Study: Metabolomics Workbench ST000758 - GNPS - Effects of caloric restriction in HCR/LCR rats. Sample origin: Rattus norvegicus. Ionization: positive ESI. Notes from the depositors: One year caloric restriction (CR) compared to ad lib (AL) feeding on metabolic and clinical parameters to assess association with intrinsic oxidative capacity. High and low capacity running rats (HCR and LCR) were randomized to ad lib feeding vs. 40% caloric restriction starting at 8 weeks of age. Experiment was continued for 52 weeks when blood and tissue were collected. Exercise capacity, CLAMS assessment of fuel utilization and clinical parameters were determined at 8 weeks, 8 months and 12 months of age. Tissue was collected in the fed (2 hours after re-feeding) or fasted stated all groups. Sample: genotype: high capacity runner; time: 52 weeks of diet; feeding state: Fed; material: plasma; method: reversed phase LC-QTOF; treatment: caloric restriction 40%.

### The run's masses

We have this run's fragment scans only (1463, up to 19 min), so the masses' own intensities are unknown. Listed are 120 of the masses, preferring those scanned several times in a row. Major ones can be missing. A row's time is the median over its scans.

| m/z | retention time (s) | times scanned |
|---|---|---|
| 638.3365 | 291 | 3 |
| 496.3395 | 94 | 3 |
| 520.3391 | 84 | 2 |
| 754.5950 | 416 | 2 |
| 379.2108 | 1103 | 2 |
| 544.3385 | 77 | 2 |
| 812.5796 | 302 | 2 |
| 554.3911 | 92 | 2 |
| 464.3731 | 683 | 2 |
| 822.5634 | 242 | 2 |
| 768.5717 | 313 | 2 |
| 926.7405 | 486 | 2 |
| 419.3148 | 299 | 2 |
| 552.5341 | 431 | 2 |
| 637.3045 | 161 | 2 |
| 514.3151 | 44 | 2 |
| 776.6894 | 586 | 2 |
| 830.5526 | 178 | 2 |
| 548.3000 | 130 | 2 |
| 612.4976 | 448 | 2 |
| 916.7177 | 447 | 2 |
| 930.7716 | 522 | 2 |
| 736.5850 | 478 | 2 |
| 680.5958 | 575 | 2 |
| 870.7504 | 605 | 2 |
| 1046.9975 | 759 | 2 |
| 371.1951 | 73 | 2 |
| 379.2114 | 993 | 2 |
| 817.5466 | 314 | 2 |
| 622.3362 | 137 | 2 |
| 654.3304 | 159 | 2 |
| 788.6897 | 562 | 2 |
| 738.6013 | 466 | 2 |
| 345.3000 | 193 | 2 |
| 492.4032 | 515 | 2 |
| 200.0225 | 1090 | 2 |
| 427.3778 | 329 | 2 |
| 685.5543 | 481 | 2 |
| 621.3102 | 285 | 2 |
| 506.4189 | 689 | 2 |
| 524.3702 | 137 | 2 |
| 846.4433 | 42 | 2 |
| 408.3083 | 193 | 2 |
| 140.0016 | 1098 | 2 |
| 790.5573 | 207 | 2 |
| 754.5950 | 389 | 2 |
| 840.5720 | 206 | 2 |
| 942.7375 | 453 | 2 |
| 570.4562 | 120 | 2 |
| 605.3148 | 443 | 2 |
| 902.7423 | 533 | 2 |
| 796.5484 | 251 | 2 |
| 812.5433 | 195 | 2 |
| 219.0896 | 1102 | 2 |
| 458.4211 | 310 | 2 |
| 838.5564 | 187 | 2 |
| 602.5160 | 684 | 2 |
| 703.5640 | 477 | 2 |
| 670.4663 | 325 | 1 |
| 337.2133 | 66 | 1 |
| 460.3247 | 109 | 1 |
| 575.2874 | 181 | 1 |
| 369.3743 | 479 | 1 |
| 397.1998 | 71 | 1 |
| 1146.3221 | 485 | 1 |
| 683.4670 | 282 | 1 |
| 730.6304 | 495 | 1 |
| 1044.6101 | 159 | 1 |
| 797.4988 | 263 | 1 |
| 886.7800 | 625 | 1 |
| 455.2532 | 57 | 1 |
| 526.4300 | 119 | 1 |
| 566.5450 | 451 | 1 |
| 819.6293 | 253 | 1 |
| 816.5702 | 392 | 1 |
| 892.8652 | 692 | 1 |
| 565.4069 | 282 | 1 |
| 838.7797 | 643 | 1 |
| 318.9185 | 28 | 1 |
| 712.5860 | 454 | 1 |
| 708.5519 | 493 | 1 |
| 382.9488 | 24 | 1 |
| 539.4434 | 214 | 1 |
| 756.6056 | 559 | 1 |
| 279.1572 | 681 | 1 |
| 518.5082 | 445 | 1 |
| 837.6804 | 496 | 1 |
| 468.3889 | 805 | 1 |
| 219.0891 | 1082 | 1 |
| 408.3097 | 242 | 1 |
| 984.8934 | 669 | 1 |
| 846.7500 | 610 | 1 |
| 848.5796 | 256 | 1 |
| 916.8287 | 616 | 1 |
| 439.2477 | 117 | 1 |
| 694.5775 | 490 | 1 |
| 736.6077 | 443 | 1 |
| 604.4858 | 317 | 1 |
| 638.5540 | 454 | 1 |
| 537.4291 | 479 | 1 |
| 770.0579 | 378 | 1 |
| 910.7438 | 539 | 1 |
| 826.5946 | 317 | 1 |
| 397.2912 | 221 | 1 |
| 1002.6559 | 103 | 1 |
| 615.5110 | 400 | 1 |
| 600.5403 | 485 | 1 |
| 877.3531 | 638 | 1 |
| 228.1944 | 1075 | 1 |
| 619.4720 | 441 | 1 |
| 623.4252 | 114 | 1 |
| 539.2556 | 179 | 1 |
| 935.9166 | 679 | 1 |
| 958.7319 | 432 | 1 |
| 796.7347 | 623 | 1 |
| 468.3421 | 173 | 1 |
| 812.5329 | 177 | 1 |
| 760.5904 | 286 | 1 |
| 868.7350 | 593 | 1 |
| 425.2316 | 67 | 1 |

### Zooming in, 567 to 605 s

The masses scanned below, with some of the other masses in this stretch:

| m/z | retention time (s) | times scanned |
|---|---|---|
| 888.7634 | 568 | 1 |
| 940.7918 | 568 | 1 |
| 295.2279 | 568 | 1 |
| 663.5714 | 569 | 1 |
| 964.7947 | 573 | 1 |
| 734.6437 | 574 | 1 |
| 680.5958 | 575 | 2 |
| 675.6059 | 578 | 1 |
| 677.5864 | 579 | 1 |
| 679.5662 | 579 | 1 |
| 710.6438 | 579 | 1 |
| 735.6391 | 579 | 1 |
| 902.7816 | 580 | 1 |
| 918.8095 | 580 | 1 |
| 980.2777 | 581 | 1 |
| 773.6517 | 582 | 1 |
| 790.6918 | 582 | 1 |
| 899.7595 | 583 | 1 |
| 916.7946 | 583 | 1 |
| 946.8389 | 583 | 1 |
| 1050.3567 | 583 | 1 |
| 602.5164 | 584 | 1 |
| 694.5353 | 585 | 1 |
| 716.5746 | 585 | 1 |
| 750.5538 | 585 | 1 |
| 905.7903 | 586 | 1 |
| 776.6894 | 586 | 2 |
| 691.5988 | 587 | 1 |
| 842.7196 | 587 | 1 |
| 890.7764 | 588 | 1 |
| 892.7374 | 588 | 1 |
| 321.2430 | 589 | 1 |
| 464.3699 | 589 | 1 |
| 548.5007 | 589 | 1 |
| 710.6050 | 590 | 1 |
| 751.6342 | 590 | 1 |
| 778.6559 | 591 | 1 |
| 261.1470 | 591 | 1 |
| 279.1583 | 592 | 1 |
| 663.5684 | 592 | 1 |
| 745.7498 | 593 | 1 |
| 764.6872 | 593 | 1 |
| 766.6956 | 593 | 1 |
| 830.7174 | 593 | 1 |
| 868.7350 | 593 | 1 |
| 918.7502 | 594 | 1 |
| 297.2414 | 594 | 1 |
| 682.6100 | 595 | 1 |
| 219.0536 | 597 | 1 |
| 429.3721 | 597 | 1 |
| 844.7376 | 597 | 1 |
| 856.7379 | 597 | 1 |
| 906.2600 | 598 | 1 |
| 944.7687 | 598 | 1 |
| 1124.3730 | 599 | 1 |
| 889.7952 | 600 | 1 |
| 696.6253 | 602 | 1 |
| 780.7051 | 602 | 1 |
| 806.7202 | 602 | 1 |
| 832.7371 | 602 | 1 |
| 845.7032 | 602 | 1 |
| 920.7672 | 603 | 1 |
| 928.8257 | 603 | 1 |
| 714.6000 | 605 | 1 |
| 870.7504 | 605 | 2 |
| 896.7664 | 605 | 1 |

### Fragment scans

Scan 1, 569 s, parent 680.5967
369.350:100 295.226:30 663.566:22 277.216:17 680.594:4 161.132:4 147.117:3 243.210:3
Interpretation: C45H78NO3+; most likely C45H74O3 as [M+NH4]+. No structure assigned. Class: Steroids and steroid derivatives.
Chance of each structure for C45H74O3 [M+NH4]+:
  CCCCCc1oc(CCCCCCC(=O)OC2CCC3(C)C(=CCC4C3CCC3(C)C(C(C)CCCC(C)C)CCC43)C2)c(C)c1C (14%)
  CCCc1oc(CCCCCCCCC(=O)OC2CCC3(C)C(=CCC4C3CCC3(C)C(C(C)CCCC(C)C)CCC43)C2)c(C)c1C (10%)
  something else (76%)
Assigned peaks:
  680.594 = precursor
  663.566 = C45H75O3+ loss of NH3
  369.350 = C27H45+
  295.226 = C18H31O3+
  277.216 = C18H29O2+

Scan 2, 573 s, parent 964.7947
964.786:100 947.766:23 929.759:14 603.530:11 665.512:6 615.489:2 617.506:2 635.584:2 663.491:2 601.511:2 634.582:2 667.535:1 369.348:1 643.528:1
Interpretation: Losses from the precursor: NH3 to 947.766, H2O + NH3 to 929.759. No formula scored well. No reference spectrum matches.

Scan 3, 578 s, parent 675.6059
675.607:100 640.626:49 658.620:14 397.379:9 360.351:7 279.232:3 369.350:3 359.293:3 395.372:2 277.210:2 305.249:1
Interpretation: Best ion formula, uncertain: C47H79O2+. A better scan would help confirm this.

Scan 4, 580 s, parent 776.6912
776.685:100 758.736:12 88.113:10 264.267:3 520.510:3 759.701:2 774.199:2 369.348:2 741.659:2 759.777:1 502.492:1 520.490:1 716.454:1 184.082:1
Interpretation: Losses from the precursor: H2O + NH3 to 741.659. Fragments with one fitting formula: 88.113 C5H14N+. No formula scored well. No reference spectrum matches.

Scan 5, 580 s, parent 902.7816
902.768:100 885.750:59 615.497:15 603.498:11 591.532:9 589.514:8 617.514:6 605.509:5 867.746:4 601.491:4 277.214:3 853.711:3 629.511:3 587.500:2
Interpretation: Best ion formula, uncertain: C56H104NO7+.
Assigned peaks:
  885.750 = C56H101O7+ loss of NH3
  867.746 = C56H99O6+ loss of H2O + NH3
  629.511 = C40H69O5+
  617.514 = C39H69O5+
  615.497 = C39H67O5+
  603.498 = C38H67O5+
  591.532 = C38H71O4+

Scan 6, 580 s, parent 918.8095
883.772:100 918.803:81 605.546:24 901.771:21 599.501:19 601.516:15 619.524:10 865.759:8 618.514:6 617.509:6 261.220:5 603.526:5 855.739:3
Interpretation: Losses from the precursor: H2O + NH3 to 883.772. No formula scored well. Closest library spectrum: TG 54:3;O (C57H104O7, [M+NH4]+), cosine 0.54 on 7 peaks; too weak to name it. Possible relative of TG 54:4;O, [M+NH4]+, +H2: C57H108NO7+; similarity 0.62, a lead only.

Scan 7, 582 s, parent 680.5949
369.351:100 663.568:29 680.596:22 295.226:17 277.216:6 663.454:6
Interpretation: C45H78NO3+; most likely C45H74O3 as [M+NH4]+. No structure assigned.
Chance of each structure for C45H74O3 [M+NH4]+:
  CCCCCc1oc(CCCCCCC(=O)OC2CCC3(C)C(=CCC4C3CCC3(C)C(C(C)CCCC(C)C)CCC43)C2)c(C)c1C (14%)
  CCCc1oc(CCCCCCCCC(=O)OC2CCC3(C)C(=CCC4C3CCC3(C)C(C(C)CCCC(C)C)CCC43)C2)c(C)c1C (10%)
  something else (76%)
Assigned peaks:
  680.596 = precursor
  663.568 = C45H75O3+ loss of NH3
  369.351 = C27H45+
  295.226 = C18H31O3+
  277.216 = C18H29O2+

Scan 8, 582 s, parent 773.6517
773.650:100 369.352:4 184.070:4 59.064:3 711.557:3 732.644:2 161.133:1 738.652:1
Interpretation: C44H90N2O6P+; most likely C44H89N2O6P as [M+H]+. No structure assigned.

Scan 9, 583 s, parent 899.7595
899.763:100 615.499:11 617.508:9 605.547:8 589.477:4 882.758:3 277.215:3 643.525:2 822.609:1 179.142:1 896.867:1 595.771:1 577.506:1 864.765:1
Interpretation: Best ion formula, uncertain: C57H103O7+.
Assigned peaks:
  899.763 = precursor
  643.525 = C41H71O5+
  615.499 = C39H67O5+
  605.547 = C39H73O4+
  577.506 = C33H69O7+
  277.215 = C18H29O2+
  179.142 = C12H19O+

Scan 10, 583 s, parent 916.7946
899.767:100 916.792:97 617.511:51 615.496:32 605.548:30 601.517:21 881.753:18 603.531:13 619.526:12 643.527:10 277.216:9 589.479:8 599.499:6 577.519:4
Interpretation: Best ion formula, uncertain: C57H106NO7+.
Assigned peaks:
  916.792 = precursor
  899.767 = C57H103O7+ loss of NH3
  881.753 = C57H101O6+ loss of H2O + NH3
  643.527 = C41H71O5+
  619.526 = C39H71O5+
  617.511 = C39H69O5+
  615.496 = C39H67O5+
  605.548 = C39H73O4+
  603.531 = C39H71O4+
  601.517 = C39H69O4+
  599.499 = C39H67O4+
  589.479 = C37H65O5+
  577.519 = C37H69O4+
  277.216 = C18H29O2+

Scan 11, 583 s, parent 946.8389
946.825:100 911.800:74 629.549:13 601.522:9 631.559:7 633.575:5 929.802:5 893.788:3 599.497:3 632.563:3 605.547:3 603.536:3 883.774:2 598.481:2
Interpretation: Best ion formula, uncertain: C59H110NO7+. What was isolated is the M+2 isotope of that ion.

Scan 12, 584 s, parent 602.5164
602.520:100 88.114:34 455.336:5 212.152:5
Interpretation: Best ion formula, uncertain: C38H68NO4+. A better scan would help confirm this.

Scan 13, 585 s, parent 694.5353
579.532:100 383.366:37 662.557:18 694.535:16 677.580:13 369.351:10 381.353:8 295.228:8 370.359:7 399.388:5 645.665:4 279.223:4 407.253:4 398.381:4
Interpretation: Ion formula C37H77NO8P+; adduct and structure open.

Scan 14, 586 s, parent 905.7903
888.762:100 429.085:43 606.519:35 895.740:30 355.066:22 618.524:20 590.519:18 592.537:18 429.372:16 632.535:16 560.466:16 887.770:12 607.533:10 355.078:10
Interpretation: Best ion formula, uncertain: C55H105N2O7+. This ion alone may not settle the call.
Assigned peaks:
  888.762 = C55H102NO7+ loss of NH3
  607.533 = C38H71O5+
  590.519 = C37H68NO4+
  560.466 = C35H62NO4+

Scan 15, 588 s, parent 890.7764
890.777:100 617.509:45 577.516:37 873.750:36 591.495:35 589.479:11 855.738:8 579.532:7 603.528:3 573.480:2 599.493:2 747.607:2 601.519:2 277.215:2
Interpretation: Best ion formula, uncertain: C55H104NO7+.
Assigned peaks:
  890.777 = precursor
  873.750 = C55H101O7+ loss of NH3
  855.738 = C55H99O6+ loss of H2O + NH3
  617.509 = C39H69O5+
  599.493 = C35H67O7+
  591.495 = C37H67O5+
  589.479 = C37H65O5+
  579.532 = C37H71O4+
  577.516 = C37H69O4+

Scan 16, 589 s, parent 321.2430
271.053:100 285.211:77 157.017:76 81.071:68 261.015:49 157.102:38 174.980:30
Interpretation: Ion formula C20H33O3+; adduct and structure open. A better scan would help confirm this.

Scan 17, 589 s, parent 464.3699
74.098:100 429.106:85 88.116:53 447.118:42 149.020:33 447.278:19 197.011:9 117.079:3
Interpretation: Best ion formula, uncertain: C28H50NO4+. A better scan would help confirm this. Some main peaks are unassigned, so the spectrum may be mixed.

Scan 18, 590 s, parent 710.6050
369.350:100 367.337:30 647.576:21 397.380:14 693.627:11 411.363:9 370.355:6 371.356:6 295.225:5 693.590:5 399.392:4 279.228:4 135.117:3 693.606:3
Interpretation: Best ion formula, uncertain: C46H80NO4+.
Assigned peaks:
  647.576 = C45H75O2+ loss of CH5NO2
  411.363 = C29H47O+
  397.380 = C29H49+
  369.350 = C27H45+
  367.337 = C27H43+
  295.225 = C18H31O3+

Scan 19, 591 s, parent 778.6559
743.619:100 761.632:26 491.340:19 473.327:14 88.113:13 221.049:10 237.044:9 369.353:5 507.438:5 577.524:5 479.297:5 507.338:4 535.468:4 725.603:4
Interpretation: Losses from the precursor: NH3 to 761.632, H2O + NH3 to 743.619. Fragments with one fitting formula: 88.113 C5H14N+. No formula scored well. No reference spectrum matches.

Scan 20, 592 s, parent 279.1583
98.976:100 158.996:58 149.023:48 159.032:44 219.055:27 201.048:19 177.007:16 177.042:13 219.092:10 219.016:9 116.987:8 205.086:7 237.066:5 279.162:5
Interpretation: Likely calcium adduct ion: CaC10H27N2O4+.

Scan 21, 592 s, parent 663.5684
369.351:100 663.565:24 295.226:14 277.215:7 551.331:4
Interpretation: C45H75O3+; most likely C45H74O3 as [M+H]+. No structure assigned.
Chance of each structure for C45H74O3 [M+H]+:
  CCCCCc1oc(CCCCCCC(=O)OC2CCC3(C)C(=CCC4C3CCC3(C)C(C(C)CCCC(C)C)CCC43)C2)c(C)c1C (14%)
  something else (86%)
Assigned peaks:
  663.565 = precursor
  369.351 = C27H45+
  295.226 = C18H31O3+
  277.215 = C18H29O2+

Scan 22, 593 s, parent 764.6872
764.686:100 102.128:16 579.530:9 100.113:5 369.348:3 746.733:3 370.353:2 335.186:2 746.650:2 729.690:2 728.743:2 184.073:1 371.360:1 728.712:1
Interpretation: Fragments with one fitting formula: 102.128 C6H16N+, 100.113 C6H14N+. No formula scored well. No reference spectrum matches.

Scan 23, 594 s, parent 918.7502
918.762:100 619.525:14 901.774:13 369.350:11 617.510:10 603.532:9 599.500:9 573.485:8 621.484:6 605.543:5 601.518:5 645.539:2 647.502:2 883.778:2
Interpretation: Ion formula C59H100NO6+; adduct and structure open.
Assigned peaks:
  918.762 = precursor
  647.502 = C43H67O4+
  621.484 = C41H65O4+
  619.525 = C39H71O5+
  617.510 = C39H69O5+
  603.532 = C39H71O4+
  601.518 = C39H69O4+
  599.500 = C39H67O4+
  573.485 = C37H65O4+
  369.350 = C27H45+

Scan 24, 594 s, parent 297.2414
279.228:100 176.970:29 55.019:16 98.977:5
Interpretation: Best ion formula, uncertain: C18H33O3+.

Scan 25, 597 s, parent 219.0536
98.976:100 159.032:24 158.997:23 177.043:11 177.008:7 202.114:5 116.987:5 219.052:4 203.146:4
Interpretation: Reads as metal adduct ion.

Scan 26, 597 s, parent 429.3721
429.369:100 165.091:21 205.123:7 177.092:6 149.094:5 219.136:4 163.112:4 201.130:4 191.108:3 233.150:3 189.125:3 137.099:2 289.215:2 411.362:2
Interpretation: Ion formula C29H49O2+; adduct and structure open. A better scan would help confirm this.
Assigned peaks:
  429.369 = precursor
  411.362 = C29H47O+ loss of H2O
  289.215 = C19H29O2+
  205.123 = C13H17O2+
  191.108 = C12H15O2+
  177.092 = C11H13O2+
  165.091 = C10H13O2+
  163.112 = C11H15O+

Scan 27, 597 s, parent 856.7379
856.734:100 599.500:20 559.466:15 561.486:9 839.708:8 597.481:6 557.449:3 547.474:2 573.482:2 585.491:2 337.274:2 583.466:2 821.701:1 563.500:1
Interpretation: Ion formula C54H98NO6+; adduct and structure open.
Assigned peaks:
  856.734 = precursor
  839.708 = C54H95O6+ loss of NH3
  821.701 = C54H93O5+ loss of H2O + NH3
  599.500 = C39H67O4+
  585.491 = C38H65O4+
  563.500 = C36H67O4+
  561.486 = C36H65O4+
  547.474 = C35H63O4+
  337.274 = C21H37O3+

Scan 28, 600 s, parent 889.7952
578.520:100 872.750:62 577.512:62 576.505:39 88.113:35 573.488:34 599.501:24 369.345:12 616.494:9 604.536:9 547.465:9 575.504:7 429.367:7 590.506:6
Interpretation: Best ion formula, uncertain: C56H106NO6+. What was isolated is the M+1 isotope of that ion.

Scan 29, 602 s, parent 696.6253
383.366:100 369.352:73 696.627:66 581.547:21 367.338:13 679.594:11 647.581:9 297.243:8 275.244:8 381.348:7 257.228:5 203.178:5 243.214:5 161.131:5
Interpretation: C46H82NO3+; most likely C46H78O3 as [M+NH4]+. No structure assigned.
Chance of each structure for C46H78O3 [M+NH4]+:
  CCCCCC=CC=CC(O)CCCCCCCC(=O)OC1CCC2(C)C(=CCC3C2CCC2(C)C(C(C)CCC(C)C(C)C)CCC32)C1 (in silico) (5%)
  CCCCCC(O)C=CC=CCCCCCCCC(=O)OC1CCC2(C)C(=CCC3C2CCC2(C)C(C(C)CCC(C)C(C)C)CCC32)C1 (in silico) (4%)
  CCCCCC1OC1CC=CCCCCCCCC(=O)OC1CCC2(C)C(=CCC3C2CCC2(C)C(C(C)CCC(C)C(C)C)CCC32)C1 (in silico) (3%)
  something else (88%)
Assigned peaks:
  696.627 = precursor
  647.581 = C45H75O2+
  383.366 = C28H47+
  369.352 = C27H45+
  367.338 = C27H43+
  297.243 = C18H33O3+
  257.228 = C19H29+
  203.178 = C15H23+

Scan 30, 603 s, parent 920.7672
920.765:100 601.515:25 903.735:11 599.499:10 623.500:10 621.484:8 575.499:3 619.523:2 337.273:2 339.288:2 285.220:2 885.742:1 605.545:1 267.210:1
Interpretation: Ion formula C59H102NO6+; adduct and structure open.
Assigned peaks:
  920.765 = precursor
  623.500 = C41H67O4+
  621.484 = C41H65O4+
  601.515 = C39H69O4+
  599.499 = C39H67O4+
  575.499 = C37H67O4+
  339.288 = C21H39O3+
  337.273 = C21H37O3+
  285.220 = C20H29O+

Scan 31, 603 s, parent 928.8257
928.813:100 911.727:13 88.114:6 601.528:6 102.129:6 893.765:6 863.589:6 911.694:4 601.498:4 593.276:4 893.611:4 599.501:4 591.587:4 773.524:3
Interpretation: Best ion formula, uncertain: C59H110NO6+.

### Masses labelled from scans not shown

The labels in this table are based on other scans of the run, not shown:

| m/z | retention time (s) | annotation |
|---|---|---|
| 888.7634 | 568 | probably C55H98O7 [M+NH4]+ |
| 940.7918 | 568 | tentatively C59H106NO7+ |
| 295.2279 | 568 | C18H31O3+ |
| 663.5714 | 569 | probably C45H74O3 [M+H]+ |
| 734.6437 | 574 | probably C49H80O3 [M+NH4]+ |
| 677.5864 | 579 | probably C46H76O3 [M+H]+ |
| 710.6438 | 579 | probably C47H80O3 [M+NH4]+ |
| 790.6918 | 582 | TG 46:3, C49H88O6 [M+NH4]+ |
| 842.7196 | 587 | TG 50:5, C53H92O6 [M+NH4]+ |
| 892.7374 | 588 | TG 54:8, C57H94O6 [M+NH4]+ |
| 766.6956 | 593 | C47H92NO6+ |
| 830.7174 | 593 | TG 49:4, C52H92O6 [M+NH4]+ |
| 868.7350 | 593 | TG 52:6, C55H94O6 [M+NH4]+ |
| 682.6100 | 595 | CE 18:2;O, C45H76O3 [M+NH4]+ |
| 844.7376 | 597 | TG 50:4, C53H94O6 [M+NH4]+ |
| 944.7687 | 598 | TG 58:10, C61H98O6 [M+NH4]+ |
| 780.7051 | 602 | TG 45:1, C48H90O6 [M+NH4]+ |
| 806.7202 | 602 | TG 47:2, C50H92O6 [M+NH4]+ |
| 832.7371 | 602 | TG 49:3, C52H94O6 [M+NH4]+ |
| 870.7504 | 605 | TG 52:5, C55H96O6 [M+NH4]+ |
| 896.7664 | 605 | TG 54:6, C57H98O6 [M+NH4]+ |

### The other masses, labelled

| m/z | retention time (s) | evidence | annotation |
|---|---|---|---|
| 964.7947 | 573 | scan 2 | not assigned |
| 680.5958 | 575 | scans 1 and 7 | probably C45H74O3 [M+NH4]+ |
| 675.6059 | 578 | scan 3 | tentatively C47H79O2+ |
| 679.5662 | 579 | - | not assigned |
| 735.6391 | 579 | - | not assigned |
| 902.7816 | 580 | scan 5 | tentatively C56H104NO7+ |
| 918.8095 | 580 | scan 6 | not assigned |
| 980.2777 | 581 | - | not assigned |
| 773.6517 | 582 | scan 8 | probably C44H89N2O6P [M+H]+ |
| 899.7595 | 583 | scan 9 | tentatively C57H103O7+ |
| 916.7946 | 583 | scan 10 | tentatively C57H106NO7+ |
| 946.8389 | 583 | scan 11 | perhaps an isotope peak of C59H110NO7+ |
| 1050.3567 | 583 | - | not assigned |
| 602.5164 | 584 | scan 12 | tentatively C38H68NO4+ |
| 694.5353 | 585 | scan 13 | probably C37H77NO8P+ |
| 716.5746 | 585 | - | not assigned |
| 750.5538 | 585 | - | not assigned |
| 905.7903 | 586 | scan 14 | tentatively C55H105N2O7+ |
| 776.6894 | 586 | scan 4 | not assigned |
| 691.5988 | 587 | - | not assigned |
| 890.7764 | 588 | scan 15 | tentatively C55H104NO7+ |
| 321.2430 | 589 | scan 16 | probably C20H33O3+ |
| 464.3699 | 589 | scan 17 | tentatively C28H50NO4+ (the spectrum may be mixed) |
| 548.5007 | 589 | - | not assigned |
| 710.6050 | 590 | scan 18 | tentatively C46H80NO4+ |
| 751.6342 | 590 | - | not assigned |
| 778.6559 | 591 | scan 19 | not assigned |
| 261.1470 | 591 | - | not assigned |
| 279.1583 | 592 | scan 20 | probably a calcium adduct ion |
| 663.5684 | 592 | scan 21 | probably C45H74O3 [M+H]+ |
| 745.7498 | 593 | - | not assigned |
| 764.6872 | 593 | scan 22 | not assigned |
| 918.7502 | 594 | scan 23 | C59H100NO6+ |
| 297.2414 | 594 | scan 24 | tentatively C18H33O3+ |
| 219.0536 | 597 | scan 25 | probably a metal adduct ion |
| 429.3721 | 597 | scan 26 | probably C29H49O2+ |
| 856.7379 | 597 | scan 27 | C54H98NO6+ |
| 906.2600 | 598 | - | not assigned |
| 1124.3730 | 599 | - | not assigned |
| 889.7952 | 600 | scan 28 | perhaps an isotope peak of C56H106NO6+ |
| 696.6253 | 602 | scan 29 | probably C46H78O3 [M+NH4]+ |
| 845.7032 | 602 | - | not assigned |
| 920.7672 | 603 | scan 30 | C59H102NO6+ |
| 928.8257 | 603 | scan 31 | tentatively C59H110NO6+ |
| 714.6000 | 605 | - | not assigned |